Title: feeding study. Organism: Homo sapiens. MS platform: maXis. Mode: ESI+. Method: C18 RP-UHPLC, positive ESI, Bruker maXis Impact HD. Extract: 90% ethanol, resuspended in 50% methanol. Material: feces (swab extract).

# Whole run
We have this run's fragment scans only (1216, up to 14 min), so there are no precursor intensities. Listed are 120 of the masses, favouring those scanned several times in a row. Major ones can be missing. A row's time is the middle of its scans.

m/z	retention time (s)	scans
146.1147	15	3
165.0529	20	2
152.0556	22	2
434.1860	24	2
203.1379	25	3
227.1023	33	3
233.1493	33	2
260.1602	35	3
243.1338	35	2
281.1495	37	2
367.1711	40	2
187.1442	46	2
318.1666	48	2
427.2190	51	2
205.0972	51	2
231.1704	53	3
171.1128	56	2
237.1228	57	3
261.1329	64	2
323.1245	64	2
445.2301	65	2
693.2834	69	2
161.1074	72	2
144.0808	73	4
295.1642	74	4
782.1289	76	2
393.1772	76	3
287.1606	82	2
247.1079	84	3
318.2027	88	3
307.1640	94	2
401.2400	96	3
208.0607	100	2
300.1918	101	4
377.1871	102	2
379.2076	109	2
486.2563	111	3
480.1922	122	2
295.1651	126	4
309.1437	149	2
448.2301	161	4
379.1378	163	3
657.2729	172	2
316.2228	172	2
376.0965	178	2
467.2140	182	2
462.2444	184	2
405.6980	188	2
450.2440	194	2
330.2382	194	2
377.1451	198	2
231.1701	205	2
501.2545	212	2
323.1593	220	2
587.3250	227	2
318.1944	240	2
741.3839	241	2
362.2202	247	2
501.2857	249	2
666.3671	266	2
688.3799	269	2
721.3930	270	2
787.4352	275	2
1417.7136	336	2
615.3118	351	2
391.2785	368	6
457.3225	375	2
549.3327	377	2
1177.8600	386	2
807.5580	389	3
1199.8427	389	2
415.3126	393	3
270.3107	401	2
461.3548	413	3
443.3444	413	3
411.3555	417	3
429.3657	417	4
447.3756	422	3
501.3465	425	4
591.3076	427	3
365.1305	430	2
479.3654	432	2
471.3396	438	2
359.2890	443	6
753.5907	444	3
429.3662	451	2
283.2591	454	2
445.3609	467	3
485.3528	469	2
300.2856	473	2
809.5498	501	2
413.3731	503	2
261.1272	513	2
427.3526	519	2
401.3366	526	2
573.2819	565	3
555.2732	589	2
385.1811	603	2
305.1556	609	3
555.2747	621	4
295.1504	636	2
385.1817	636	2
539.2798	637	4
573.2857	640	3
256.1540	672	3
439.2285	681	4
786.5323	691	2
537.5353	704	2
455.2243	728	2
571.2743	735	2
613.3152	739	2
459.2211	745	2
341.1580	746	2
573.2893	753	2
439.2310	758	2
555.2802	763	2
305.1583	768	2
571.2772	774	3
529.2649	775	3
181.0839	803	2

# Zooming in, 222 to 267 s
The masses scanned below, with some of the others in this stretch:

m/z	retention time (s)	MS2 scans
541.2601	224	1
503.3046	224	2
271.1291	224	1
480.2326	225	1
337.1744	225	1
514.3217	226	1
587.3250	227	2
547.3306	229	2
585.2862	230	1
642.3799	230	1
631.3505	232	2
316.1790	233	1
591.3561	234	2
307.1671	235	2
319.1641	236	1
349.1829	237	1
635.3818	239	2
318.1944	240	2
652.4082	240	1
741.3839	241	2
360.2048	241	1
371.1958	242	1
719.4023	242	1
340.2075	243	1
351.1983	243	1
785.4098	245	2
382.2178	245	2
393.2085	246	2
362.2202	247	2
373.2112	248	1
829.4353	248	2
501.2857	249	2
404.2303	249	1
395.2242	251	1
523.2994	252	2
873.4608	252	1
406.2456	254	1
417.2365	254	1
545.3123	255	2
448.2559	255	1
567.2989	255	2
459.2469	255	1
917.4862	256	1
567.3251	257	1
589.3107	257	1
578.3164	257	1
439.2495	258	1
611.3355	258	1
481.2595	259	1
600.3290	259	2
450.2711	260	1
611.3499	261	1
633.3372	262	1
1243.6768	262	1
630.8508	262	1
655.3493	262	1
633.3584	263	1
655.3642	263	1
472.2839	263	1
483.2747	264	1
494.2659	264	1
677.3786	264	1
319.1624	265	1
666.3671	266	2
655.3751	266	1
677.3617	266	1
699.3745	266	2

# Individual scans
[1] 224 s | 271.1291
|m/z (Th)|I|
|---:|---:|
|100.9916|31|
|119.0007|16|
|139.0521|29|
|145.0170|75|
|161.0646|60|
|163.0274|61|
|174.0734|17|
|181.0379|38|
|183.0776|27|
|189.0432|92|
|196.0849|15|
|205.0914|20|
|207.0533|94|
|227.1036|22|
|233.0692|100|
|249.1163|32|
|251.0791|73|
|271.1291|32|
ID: Probably not a sample metabolite as such: calcium adduct ion, CaC9H24N2O3Na+. Estimated probability 0.55.

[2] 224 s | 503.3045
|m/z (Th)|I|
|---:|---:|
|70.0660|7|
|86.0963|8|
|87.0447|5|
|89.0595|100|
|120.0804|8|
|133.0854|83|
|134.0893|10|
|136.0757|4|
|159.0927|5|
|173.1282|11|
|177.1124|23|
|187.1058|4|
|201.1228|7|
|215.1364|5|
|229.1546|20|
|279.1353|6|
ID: [M+H]+ of C22H46O12, probably undecaethylene glycol, OCCOCCOCCOCCOCCOCCOCCOCCOCCOCCOCCO. Estimated probability 0.80. Likely class: Organooxygen compounds.
Chance of each structure for C22H46O12 [M+H]+:
  undecaethylene glycol, OCCOCCOCCOCCOCCOCCOCCOCCOCCOCCOCCO, p=80%
  not listed, p=20%
Peak assignments:
  m/z 87.0447 C4H7O2+
  m/z 89.0595 C4H9O2+ (*CCOCCO)
  m/z 133.0854 C6H13O3+ (*CCOCCOCCO)
  m/z 177.1124 C8H17O4+ (*CCOCCOCCOCCO)

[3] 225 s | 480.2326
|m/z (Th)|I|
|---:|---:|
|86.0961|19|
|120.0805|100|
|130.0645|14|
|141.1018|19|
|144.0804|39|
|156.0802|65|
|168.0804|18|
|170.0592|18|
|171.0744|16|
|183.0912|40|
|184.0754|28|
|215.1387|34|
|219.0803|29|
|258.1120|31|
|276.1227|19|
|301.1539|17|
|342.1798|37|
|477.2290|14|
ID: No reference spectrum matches. Candidate ion formulas, none certain: C23H34N3O8+, score 0.09. Low-mass fragments fit 156.0802 C11H10N+, 144.0804 C10H10N+, 120.0805 C8H10N+, 86.0961 C5H12N+. Commonly read as 120.0805 (phenylalanine immonium), though other structures fit.

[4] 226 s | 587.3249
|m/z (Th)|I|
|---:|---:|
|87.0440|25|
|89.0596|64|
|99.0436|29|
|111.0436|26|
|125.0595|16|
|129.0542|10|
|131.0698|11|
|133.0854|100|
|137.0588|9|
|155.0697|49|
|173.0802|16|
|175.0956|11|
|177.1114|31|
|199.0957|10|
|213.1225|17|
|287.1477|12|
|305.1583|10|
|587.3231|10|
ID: Likely formula C26H50O14 ([M+H]+, ion C26H51O14+). Estimated probability 0.86.
Chance of each structure for C26H50O14 [M+H]+:
  OCCOCCOCCOCCOCCOC1COC2C(OCCOCCOCCOCCOCCO)COC12 (in silico), p=9%
  O=C(CCCCC(=O)OCCOCCOCCOCCOCCO)OCCOCCOCCOCCOCCO (in silico), p=4%
  not listed, p=87%
Peak assignments:
  m/z 87.0440 C4H7O2+
  m/z 89.0596 C4H9O2+
  m/z 99.0436 C5H7O2+
  m/z 111.0436 C6H7O2+
  m/z 125.0595 C7H9O2+
  m/z 129.0542 C6H9O3+
  m/z 131.0698 C6H11O3+
  m/z 133.0854 C6H13O3+
  m/z 137.0588 C8H9O2+
  m/z 155.0697 C8H11O3+
  m/z 173.0802 C8H13O4+
  m/z 175.0956 C8H15O4+
  m/z 177.1114 C8H17O4+
  m/z 199.0957 C10H15O4+
  m/z 287.1477 C14H23O6+
  m/z 305.1583 C14H25O7+
  m/z 587.3231 precursor

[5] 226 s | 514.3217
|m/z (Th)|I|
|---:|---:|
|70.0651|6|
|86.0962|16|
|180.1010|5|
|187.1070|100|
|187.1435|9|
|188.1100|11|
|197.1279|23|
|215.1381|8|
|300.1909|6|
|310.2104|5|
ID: Ion formula probably C24H44N5O7+. Estimated probability 0.67.
Peak assignments:
  m/z 70.0651 C4H8N+
  m/z 86.0962 C5H12N+
  m/z 180.1010 C10H14NO2+
  m/z 187.1070 C8H15N2O3+
  m/z 187.1435 C9H19N2O2+
  m/z 197.1279 C10H17N2O2+
  m/z 215.1381 C10H19N2O3+
  m/z 300.1909 C14H26N3O4+

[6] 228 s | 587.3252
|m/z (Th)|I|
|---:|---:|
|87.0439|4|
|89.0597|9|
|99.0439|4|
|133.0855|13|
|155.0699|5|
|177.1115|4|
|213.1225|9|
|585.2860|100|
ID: The ion is C26H51O14+. A better scan would help confirm this. Some main peaks are unassigned, so the spectrum may be mixed.

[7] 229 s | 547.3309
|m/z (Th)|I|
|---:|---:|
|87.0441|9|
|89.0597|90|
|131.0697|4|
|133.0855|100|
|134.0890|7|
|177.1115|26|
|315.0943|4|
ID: [M+H]+ of C24H50O13, probably dodecaethylene glycol, OCCOCCOCCOCCOCCOCCOCCOCCOCCOCCOCCOCCO. Estimated probability 0.83. Likely class: Organooxygen compounds.
Chance of each structure for C24H50O13 [M+H]+:
  dodecaethylene glycol, OCCOCCOCCOCCOCCOCCOCCOCCOCCOCCOCCOCCO, p=83%
  not listed, p=17%
Peak assignments:
  m/z 87.0441 C4H7O2+
  m/z 89.0597 C4H9O2+ (*CCOCCO)
  m/z 131.0697 C6H11O3+
  m/z 133.0855 C6H13O3+ (*CCOCCOCCO)
  m/z 177.1115 C8H17O4+ (*CCOCCOCCOCCO)

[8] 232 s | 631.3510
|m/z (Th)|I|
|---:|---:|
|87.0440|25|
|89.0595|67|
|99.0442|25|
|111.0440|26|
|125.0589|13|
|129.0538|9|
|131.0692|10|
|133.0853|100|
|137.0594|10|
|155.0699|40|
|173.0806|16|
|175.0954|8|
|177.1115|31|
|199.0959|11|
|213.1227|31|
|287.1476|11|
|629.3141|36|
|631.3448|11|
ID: Likely formula C28H54O15 ([M+H]+, ion C28H55O15+). Estimated probability 0.74.
Chance of each structure for C28H54O15 [M+H]+:
  OCCOCCOCCOCCOCCOCCOC1COC2C(OCCOCCOCCOCCOCCO)COC12 (in silico), p=5%
  O=C(O)CCCCC(=O)OCCOCCOCCOCCOCCOCCOCCOCCOCCOCCOCCO, p=4%
  O=C(CCCCC(=O)OCCOCCOCCOCCOCCOCCO)OCCOCCOCCOCCOCCO (in silico), p=3%
  not listed, p=88%
Peak assignments:
  m/z 87.0440 C4H7O2+
  m/z 89.0595 C4H9O2+
  m/z 99.0442 C5H7O2+
  m/z 111.0440 C6H7O2+
  m/z 125.0589 C7H9O2+
  m/z 129.0538 C6H9O3+
  m/z 131.0692 C6H11O3+
  m/z 133.0853 C6H13O3+
  m/z 137.0594 C8H9O2+
  m/z 155.0699 C8H11O3+
  m/z 173.0806 C8H13O4+
  m/z 175.0954 C8H15O4+
  m/z 177.1115 C8H17O4+
  m/z 199.0959 C10H15O4+
  m/z 287.1476 C14H23O6+

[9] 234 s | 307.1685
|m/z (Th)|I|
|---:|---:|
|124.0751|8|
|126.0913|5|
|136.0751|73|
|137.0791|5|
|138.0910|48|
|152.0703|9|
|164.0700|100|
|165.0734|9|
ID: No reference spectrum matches. Candidate ion formulas, none certain: C13H27N2O4S+, score 0.15.

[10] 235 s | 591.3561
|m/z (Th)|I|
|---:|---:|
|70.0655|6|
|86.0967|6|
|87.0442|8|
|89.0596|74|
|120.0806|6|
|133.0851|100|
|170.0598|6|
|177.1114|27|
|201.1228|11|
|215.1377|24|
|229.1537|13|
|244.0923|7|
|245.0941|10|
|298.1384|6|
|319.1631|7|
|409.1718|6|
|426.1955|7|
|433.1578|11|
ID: [M+H]+ of C26H54O14, probably HO-PEG13-OH, OCCOCCOCCOCCOCCOCCOCCOCCOCCOCCOCCOCCOCCO. Estimated probability 0.78.
Chance of each structure for C26H54O14 [M+H]+:
  HO-PEG13-OH, OCCOCCOCCOCCOCCOCCOCCOCCOCCOCCOCCOCCOCCO, p=78%
  not listed, p=22%
Peak assignments:
  m/z 87.0442 C4H7O2+
  m/z 89.0596 C4H9O2+ (*CCOCCO)
  m/z 133.0851 C6H13O3+ (*CCOCCOCCO)
  m/z 177.1114 C8H17O4+ (*CCOCCOCCOCCO)
  m/z 245.0941 C18H13O+

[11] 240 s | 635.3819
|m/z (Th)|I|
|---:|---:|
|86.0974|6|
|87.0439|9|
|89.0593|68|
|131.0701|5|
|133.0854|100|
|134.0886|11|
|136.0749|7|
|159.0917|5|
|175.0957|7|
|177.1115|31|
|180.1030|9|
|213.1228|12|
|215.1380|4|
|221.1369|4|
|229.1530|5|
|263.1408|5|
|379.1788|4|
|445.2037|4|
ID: Tentatively HO-PEG14-OH, OCCOCCOCCOCCOCCOCCOCCOCCOCCOCCOCCOCCOCCOCCO (C28H58O15, [M+H]+). Estimated probability 0.63. Likely class: Organooxygen compounds.
Chance of each structure for C28H58O15 [M+H]+:
  HO-PEG14-OH, OCCOCCOCCOCCOCCOCCOCCOCCOCCOCCOCCOCCOCCOCCO, p=63%
  not listed, p=37%
Peak assignments:
  m/z 87.0439 C4H7O2+
  m/z 89.0593 C4H9O2+
  m/z 131.0701 C6H11O3+
  m/z 133.0854 C6H13O3+
  m/z 175.0957 C8H15O4+
  m/z 177.1115 C8H17O4+
  m/z 221.1369 C10H21O5+
  m/z 263.1408 C19H19O+

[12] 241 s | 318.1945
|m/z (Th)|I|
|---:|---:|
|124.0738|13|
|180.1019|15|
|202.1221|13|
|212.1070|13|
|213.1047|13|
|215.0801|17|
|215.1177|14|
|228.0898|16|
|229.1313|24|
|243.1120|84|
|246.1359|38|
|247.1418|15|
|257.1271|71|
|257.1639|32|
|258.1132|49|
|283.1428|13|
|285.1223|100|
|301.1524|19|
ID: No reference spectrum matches. No formula scored well.

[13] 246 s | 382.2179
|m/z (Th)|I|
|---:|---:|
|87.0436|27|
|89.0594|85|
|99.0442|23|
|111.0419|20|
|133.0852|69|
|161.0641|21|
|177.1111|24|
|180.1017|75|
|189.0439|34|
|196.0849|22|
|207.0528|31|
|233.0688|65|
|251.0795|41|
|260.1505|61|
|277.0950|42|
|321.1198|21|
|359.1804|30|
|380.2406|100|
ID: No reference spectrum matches. No formula scored well. Low-mass fragments fit 89.0594 C4H9O2+, 87.0436 C4H7O2+. Commonly read as 89.0594 (polyethylene glycol unit), though other structures fit.

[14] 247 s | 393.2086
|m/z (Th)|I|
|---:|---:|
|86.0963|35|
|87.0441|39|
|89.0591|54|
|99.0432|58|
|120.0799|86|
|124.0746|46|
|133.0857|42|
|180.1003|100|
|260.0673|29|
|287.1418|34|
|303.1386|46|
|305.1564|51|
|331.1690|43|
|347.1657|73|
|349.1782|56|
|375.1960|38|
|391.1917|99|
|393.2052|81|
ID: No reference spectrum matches. No formula scored well. Neutral losses: H2O to 375.1960, C2H6O to 347.1657. Low-mass fragments fit 89.0591 C4H9O2+, 87.0441 C4H7O2+, 86.0963 C5H12N+. Commonly read as 89.0591 (polyethylene glycol unit), 86.0963 (leucine or isoleucine immonium), though other structures fit.

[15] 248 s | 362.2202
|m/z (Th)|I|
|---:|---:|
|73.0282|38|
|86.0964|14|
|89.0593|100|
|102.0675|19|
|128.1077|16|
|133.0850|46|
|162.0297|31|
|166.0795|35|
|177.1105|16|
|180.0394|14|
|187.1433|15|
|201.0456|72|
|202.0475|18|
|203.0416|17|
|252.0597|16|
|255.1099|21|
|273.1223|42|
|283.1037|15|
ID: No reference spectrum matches. No formula scored well. Low-mass fragments fit 128.1077 C7H14NO+, 89.0593 C4H9O2+, 86.0964 C5H12N+, 73.0282 C3H5O2+. Commonly read as 89.0593 (polyethylene glycol unit), though other structures fit.

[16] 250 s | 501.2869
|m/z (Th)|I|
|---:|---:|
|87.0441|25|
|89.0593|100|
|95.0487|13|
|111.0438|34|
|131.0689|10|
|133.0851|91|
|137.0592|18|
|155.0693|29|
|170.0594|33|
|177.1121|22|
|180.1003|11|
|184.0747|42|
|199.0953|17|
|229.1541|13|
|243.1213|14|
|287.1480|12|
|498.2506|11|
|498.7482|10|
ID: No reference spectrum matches. No formula scored well. Low-mass fragments fit 89.0593 C4H9O2+, 87.0441 C4H7O2+. Commonly read as 89.0593 (polyethylene glycol unit), though other structures fit.

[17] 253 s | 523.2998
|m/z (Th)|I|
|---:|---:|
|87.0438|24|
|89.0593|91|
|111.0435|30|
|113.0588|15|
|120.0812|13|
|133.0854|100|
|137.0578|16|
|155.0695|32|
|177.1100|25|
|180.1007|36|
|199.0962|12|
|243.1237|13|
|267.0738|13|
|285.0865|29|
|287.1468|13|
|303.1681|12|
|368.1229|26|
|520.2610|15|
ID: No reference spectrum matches. No formula scored well. Low-mass fragments fit 120.0812 C8H10N+, 89.0593 C4H9O2+, 87.0438 C4H7O2+. Commonly read as 89.0593 (polyethylene glycol unit), though other structures fit.

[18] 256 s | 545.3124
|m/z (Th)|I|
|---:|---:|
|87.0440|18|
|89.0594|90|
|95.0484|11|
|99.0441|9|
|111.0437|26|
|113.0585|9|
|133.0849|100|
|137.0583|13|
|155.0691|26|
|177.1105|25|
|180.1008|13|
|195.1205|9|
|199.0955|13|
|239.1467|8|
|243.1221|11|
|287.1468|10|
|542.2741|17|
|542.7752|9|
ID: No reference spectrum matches. No formula scored well. Low-mass fragments fit 89.0594 C4H9O2+, 87.0440 C4H7O2+. Commonly read as 89.0594 (polyethylene glycol unit), though other structures fit.

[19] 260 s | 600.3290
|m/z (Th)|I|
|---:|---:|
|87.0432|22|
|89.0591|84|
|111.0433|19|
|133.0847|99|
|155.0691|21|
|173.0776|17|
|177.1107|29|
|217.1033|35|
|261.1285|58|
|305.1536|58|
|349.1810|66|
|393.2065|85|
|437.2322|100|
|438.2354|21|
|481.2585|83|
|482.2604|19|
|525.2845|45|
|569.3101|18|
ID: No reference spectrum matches. No formula scored well. Low-mass fragments fit 89.0591 C4H9O2+, 87.0432 C4H7O2+. Commonly read as 89.0591 (polyethylene glycol unit), though other structures fit.

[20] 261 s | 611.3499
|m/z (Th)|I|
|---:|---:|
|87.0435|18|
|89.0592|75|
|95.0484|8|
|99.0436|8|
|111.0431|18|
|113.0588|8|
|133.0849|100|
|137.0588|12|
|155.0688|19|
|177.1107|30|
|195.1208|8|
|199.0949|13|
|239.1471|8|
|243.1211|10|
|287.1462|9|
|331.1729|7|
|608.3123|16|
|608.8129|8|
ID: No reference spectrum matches. No formula scored well. Low-mass fragments fit 89.0592 C4H9O2+, 87.0435 C4H7O2+. Commonly read as 89.0592 (polyethylene glycol unit), though other structures fit.

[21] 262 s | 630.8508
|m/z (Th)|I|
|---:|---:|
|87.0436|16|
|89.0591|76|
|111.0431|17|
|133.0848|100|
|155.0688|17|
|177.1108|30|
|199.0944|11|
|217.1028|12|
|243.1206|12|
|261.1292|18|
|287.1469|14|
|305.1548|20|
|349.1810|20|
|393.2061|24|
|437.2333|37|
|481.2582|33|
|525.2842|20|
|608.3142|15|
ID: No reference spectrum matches. No formula scored well. Low-mass fragments fit 89.0591 C4H9O2+, 87.0436 C4H7O2+. Commonly read as 89.0591 (polyethylene glycol unit), though other structures fit.

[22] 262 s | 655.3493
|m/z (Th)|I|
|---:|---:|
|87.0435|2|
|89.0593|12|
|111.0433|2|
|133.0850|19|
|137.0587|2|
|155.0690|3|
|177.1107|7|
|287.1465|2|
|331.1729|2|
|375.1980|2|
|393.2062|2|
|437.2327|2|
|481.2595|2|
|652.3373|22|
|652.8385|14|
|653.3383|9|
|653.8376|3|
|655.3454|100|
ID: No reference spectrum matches. No formula scored well. Low-mass fragments fit 89.0593 C4H9O2+, 87.0435 C4H7O2+. Commonly read as 89.0593 (polyethylene glycol unit), though other structures fit.

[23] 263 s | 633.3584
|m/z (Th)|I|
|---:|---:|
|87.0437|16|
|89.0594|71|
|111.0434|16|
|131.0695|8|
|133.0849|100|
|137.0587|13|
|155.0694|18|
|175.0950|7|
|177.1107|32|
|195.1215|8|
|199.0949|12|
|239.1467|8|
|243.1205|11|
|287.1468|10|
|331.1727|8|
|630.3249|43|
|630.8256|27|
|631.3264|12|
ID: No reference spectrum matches. No formula scored well. Low-mass fragments fit 89.0594 C4H9O2+, 87.0437 C4H7O2+. Commonly read as 89.0594 (polyethylene glycol unit), though other structures fit.

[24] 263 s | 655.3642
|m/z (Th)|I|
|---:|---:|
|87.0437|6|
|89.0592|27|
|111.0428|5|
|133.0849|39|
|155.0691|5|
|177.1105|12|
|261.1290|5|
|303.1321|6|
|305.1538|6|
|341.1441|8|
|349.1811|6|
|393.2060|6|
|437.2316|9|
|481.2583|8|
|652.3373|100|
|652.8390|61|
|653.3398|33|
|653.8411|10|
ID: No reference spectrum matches. No formula scored well. Low-mass fragments fit 89.0592 C4H9O2+, 87.0437 C4H7O2+. Commonly read as 89.0592 (polyethylene glycol unit), though other structures fit.

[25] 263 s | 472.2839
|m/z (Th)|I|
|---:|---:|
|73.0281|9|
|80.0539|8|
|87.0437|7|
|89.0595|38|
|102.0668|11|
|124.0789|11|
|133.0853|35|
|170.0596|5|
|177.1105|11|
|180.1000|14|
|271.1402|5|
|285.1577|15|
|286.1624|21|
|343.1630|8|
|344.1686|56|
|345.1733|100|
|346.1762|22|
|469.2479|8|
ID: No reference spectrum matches. No formula scored well. Low-mass fragments fit 89.0595 C4H9O2+, 87.0437 C4H7O2+, 73.0281 C3H5O2+. Commonly read as 89.0595 (polyethylene glycol unit), though other structures fit.

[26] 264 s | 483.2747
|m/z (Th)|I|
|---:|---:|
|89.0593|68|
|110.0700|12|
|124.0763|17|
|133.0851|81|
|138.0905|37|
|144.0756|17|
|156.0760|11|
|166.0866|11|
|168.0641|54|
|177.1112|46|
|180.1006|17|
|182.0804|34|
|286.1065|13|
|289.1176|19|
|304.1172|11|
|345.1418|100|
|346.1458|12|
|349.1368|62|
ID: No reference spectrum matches. No formula scored well. Low-mass fragments fit 144.0756 C5H10N3O2+, 124.0763 C7H10NO+, 89.0593 C4H9O2+. Commonly read as 89.0593 (polyethylene glycol unit), though other structures fit.

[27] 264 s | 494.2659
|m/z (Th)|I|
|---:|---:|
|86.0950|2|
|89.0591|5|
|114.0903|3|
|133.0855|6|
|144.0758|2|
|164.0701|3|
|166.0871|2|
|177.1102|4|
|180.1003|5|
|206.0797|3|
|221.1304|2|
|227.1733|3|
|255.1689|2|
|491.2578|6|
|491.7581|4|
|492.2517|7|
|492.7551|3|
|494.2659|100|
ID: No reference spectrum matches. No formula scored well. Low-mass fragments fit 144.0758 C5H10N3O2+, 89.0591 C4H9O2+. Commonly read as 89.0591 (polyethylene glycol unit), though other structures fit.

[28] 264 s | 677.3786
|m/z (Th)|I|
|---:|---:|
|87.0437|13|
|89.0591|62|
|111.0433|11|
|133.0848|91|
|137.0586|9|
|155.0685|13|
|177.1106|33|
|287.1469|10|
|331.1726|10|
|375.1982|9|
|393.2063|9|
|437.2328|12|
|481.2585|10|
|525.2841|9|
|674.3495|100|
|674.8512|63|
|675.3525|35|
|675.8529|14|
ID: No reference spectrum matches. No formula scored well. Low-mass fragments fit 89.0591 C4H9O2+, 87.0437 C4H7O2+. Commonly read as 89.0591 (polyethylene glycol unit), though other structures fit.

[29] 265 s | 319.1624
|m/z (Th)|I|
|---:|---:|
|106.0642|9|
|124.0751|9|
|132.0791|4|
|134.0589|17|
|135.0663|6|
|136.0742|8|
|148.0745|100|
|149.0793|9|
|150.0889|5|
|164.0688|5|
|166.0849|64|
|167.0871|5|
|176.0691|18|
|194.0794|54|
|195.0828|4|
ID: Likely formula C17H22N2O4 ([M+H]+, ion C17H23N2O4+). Estimated probability 0.88.
Peak assignments:
  m/z 106.0642 C7H8N+
  m/z 124.0751 C7H10NO+
  m/z 134.0589 C8H8NO+
  m/z 135.0663 C5H11O4+
  m/z 148.0745 C9H10NO+
  m/z 166.0849 C9H12NO2+
  m/z 176.0691 C10H10NO2+

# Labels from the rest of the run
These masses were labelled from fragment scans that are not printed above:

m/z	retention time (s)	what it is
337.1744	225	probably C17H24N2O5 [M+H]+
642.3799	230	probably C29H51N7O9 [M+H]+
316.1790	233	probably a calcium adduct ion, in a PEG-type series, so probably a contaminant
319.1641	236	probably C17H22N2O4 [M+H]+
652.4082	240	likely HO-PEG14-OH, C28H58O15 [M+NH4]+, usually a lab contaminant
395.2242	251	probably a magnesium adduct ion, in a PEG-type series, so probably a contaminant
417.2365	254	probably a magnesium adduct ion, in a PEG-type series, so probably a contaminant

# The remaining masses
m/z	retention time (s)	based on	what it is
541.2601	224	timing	probably [M+K]+ of the molecule that gives 503.3046 (likely undecaethylene glycol), usually a lab contaminant
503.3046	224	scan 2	likely undecaethylene glycol, C22H46O12 [M+H]+, usually a lab contaminant
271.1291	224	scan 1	probably a calcium adduct ion
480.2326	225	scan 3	unknown
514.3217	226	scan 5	tentatively C24H44N5O7+
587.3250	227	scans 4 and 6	probably C26H50O14 [M+H]+, in a PEG-type series, so probably a contaminant
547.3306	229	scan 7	likely dodecaethylene glycol, C24H50O13 [M+H]+, usually a lab contaminant
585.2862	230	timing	probably [M+K]+ of the molecule that gives 547.3306 (likely dodecaethylene glycol), usually a lab contaminant
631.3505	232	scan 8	probably C28H54O15 [M+H]+, in a PEG-type series, so probably a contaminant
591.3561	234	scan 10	likely HO-PEG13-OH, C26H54O14 [M+H]+, usually a lab contaminant
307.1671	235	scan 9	unknown
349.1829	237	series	probably an ethoxylated polymer, one of a series 44.026 Da apart in neutral mass
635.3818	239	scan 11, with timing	probably [M+H]+ of the molecule that gives 652.4082 (likely HO-PEG14-OH), usually a lab contaminant
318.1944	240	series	probably an ethoxylated polymer, one of a series 44.026 Da apart in neutral mass
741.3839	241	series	probably an ethoxylated polymer, one of a series 44.026 Da apart in neutral mass
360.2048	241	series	probably an ethoxylated polymer, one of a series 44.026 Da apart in neutral mass
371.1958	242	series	probably an ethoxylated polymer, one of a series 44.026 Da apart in neutral mass
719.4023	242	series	probably an ethoxylated polymer, one of a series 44.026 Da apart in neutral mass
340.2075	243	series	probably an ethoxylated polymer, one of a series 44.026 Da apart in neutral mass
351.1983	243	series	probably an ethoxylated polymer, one of a series 44.026 Da apart in neutral mass
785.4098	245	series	probably an ethoxylated polymer, one of a series 44.026 Da apart in neutral mass
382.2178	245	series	probably an ethoxylated polymer, one of a series 44.026 Da apart in neutral mass
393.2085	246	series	probably an ethoxylated polymer, one of a series 44.026 Da apart in neutral mass
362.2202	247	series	probably an ethoxylated polymer, one of a series 44.026 Da apart in neutral mass
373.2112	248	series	probably an ethoxylated polymer, one of a series 44.026 Da apart in neutral mass
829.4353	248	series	probably an ethoxylated polymer, one of a series 44.026 Da apart in neutral mass
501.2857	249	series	probably an ethoxylated polymer, one of a series 44.026 Da apart in neutral mass
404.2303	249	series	probably an ethoxylated polymer, one of a series 44.026 Da apart in neutral mass
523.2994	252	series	probably an ethoxylated polymer, one of a series 44.026 Da apart in neutral mass
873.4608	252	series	probably an ethoxylated polymer, one of a series 44.026 Da apart in neutral mass
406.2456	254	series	probably an ethoxylated polymer, one of a series 44.026 Da apart in neutral mass
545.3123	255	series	probably an ethoxylated polymer, one of a series 44.026 Da apart in neutral mass
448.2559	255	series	probably an ethoxylated polymer, one of a series 44.026 Da apart in neutral mass
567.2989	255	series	probably an ethoxylated polymer, one of a series 44.026 Da apart in neutral mass
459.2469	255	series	probably an ethoxylated polymer, one of a series 44.026 Da apart in neutral mass
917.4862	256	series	probably an ethoxylated polymer, one of a series 44.026 Da apart in neutral mass
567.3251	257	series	probably an ethoxylated polymer, one of a series 44.026 Da apart in neutral mass
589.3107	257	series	probably an ethoxylated polymer, one of a series 44.026 Da apart in neutral mass
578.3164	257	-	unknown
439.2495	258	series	probably an ethoxylated polymer, one of a series 44.026 Da apart in neutral mass
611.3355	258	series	probably an ethoxylated polymer, one of a series 44.026 Da apart in neutral mass
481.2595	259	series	probably an ethoxylated polymer, one of a series 44.026 Da apart in neutral mass
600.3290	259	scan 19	unknown
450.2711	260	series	probably an ethoxylated polymer, one of a series 44.026 Da apart in neutral mass
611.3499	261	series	probably an ethoxylated polymer, one of a series 44.026 Da apart in neutral mass
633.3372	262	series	probably an ethoxylated polymer, one of a series 44.026 Da apart in neutral mass
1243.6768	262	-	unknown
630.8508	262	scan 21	unknown
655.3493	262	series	probably an ethoxylated polymer, one of a series 44.026 Da apart in neutral mass
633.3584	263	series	probably an ethoxylated polymer, one of a series 44.026 Da apart in neutral mass
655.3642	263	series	probably an ethoxylated polymer, one of a series 44.026 Da apart in neutral mass
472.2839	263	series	probably an ethoxylated polymer, one of a series 44.026 Da apart in neutral mass
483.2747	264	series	probably an ethoxylated polymer, one of a series 44.026 Da apart in neutral mass
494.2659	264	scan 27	unknown
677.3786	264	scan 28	unknown
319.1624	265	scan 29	probably C17H22N2O4 [M+H]+
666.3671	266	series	probably an ethoxylated polymer, one of a series 44.026 Da apart in neutral mass
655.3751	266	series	probably an ethoxylated polymer, one of a series 44.026 Da apart in neutral mass
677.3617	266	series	probably an ethoxylated polymer, one of a series 44.026 Da apart in neutral mass
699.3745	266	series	probably an ethoxylated polymer, one of a series 44.026 Da apart in neutral mass

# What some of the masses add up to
- At 224 s, 2 masses probably come from one molecule, likely undecaethylene glycol (C22H46O12), usually a lab contaminant: 503.3046 [M+H]+ and 541.2601 [M+K]+.
- At 229 s, 2 masses probably come from one molecule, likely dodecaethylene glycol (C24H50O13), usually a lab contaminant: 547.3306 [M+H]+ and 585.2862 [M+K]+.
- At 240 s, 2 masses probably come from one molecule, likely HO-PEG14-OH (C28H58O15), usually a lab contaminant: 652.4082 [M+NH4]+ and 635.3818 [M+H]+.